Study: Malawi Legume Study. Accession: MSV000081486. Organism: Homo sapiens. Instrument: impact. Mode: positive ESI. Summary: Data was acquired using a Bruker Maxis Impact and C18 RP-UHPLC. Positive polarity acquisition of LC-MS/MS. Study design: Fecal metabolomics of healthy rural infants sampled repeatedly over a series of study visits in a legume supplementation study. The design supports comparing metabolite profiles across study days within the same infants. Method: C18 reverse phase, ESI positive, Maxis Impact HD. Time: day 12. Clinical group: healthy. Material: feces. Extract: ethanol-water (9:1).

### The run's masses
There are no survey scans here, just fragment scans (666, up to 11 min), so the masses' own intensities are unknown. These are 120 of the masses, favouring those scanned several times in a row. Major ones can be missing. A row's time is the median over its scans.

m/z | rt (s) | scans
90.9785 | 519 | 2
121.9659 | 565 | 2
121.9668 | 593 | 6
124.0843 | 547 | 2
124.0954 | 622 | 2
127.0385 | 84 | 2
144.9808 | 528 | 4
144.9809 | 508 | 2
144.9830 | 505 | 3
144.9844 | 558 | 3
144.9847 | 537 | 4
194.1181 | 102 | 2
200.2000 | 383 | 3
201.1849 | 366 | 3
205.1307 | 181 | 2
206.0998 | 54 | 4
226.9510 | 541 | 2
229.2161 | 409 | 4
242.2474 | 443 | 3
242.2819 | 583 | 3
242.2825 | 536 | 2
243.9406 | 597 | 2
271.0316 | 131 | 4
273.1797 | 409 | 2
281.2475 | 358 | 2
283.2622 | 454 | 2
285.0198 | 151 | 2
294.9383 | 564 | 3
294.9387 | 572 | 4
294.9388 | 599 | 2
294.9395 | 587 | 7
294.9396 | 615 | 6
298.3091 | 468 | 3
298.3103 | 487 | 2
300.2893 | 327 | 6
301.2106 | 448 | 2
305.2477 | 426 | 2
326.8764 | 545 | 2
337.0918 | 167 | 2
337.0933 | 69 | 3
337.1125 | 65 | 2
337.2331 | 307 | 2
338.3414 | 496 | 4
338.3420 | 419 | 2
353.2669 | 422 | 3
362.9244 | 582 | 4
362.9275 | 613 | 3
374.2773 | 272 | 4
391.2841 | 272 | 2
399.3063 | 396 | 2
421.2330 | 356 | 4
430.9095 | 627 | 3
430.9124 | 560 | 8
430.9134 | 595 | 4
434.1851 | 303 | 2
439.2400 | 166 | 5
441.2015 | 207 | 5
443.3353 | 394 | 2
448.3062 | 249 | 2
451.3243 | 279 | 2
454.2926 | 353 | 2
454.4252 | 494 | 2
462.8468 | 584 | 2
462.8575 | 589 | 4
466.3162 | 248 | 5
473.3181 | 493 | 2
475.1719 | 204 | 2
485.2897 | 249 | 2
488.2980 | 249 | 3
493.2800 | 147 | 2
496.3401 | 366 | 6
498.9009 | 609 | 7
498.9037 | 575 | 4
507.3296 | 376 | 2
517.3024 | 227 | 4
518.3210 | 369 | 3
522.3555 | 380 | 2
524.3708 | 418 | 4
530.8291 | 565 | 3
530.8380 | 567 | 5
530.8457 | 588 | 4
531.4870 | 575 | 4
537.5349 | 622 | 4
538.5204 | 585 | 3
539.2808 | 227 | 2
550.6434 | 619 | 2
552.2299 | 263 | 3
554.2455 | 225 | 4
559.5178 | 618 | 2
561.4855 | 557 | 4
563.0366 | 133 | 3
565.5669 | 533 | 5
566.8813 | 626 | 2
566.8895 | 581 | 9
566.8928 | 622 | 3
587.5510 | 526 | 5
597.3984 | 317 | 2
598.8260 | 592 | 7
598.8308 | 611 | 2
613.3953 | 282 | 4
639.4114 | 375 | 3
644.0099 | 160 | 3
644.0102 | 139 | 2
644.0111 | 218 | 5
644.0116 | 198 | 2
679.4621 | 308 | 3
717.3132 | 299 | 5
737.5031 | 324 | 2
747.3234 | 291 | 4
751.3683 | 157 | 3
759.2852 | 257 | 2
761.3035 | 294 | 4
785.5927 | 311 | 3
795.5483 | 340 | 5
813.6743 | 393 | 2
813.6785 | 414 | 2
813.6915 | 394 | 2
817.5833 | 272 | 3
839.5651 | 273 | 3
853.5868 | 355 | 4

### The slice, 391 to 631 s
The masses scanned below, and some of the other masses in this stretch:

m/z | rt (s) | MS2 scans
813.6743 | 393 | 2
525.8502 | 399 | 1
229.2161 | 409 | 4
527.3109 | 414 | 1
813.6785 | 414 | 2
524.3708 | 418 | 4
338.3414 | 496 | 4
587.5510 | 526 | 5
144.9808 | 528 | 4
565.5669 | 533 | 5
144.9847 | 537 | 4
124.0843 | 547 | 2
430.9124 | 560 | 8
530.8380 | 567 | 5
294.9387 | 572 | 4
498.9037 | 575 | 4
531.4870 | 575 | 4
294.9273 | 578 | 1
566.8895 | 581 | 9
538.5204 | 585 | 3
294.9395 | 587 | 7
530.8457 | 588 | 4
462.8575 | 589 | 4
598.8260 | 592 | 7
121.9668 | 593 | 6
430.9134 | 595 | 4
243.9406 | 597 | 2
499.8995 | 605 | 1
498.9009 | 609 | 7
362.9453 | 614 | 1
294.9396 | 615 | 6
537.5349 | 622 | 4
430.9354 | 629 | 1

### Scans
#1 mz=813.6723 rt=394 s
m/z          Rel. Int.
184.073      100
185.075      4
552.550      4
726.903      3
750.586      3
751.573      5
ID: Tentatively the lipid SM 42:3;O2 (C47H91N2O6P, [M+H]+). The selected precursor is its M+2 isotope peak. (p = 0.63)

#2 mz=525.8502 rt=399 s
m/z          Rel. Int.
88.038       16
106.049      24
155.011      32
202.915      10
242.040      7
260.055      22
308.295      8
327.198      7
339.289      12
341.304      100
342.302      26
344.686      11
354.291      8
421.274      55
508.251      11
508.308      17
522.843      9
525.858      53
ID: Low-mass fragments fit 106.049 C3H8NO3+. Formula: undetermined. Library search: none.

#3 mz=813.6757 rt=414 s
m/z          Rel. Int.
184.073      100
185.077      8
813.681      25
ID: Tentatively the lipid SM 42:3;O2 (C47H91N2O6P, [M+H]+). The selected precursor is its M+2 isotope peak. (p = 0.63)

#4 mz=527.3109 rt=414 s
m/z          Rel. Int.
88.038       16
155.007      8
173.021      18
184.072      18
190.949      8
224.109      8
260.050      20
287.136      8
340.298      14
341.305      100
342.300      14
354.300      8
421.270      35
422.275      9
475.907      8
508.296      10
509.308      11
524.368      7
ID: Tentative composition C26H49NaO7P+. Another ion of the same compound would help confirm this. (p = 0.69).
Peak assignments:
341.305 = C21H41O3+

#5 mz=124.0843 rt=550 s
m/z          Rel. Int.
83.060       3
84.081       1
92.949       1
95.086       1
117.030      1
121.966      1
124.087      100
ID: Formula: undetermined. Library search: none.

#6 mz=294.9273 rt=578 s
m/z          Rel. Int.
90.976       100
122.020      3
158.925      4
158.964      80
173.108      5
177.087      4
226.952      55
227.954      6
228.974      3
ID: Likely inorganic or metal-containing ion. (p = 0.80)

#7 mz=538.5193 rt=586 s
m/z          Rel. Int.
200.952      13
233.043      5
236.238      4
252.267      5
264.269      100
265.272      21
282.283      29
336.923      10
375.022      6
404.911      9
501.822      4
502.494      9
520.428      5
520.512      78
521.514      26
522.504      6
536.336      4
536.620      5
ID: Ion C34H68NO3+, likely [M+H]+ of C34H67NO3; structure open. This scan alone may not settle the call. (p = 0.77).
Peak assignments:
236.238 = C16H30N+
252.267 = C17H34N+
264.269 = C18H34N+
520.512 = C34H66NO2+ (H2O lost)

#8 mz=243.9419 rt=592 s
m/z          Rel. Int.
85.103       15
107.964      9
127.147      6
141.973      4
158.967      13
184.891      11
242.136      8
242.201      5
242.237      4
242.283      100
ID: Formula: undetermined. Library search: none.

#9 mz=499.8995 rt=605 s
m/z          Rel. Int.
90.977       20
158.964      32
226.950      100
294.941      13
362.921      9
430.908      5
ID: Likely inorganic or metal-containing ion. (p = 0.80)

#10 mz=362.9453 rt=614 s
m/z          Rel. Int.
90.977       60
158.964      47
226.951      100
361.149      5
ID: Likely inorganic or metal-containing ion. (p = 0.80)

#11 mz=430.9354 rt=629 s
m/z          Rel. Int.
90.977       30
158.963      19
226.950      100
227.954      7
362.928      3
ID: Likely inorganic or metal-containing ion. (p = 0.80)

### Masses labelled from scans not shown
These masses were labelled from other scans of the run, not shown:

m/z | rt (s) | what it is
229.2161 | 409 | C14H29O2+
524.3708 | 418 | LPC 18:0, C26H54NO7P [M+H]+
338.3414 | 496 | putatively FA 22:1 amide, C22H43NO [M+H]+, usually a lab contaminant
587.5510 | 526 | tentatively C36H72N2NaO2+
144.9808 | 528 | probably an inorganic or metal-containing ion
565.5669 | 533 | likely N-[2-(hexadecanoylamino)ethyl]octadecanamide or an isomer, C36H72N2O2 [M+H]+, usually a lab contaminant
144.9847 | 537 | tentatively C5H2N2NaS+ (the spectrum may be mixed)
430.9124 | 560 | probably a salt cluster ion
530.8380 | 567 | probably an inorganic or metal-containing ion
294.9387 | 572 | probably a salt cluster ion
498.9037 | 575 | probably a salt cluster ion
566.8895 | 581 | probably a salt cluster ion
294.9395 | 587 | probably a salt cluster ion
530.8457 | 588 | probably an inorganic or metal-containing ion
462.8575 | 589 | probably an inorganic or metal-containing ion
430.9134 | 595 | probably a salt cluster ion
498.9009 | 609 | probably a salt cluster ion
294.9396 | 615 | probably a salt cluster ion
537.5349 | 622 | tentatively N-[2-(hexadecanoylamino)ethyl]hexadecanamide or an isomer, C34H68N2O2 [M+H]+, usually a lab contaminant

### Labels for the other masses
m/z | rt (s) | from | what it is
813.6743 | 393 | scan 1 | perhaps an isotope peak of C47H92N2O6P+
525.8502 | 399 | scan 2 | unassigned
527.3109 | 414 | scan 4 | tentatively C26H49NaO7P+
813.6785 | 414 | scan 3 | perhaps an isotope peak of C47H92N2O6P+
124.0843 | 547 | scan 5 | unassigned
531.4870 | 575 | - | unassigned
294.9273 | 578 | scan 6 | probably an inorganic or metal-containing ion
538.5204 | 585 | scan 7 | probably C34H67NO3 [M+H]+
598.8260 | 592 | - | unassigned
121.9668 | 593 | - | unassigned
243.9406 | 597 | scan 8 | unassigned
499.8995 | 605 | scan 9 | probably an inorganic or metal-containing ion
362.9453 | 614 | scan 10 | probably an inorganic or metal-containing ion
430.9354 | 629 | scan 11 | probably an inorganic or metal-containing ion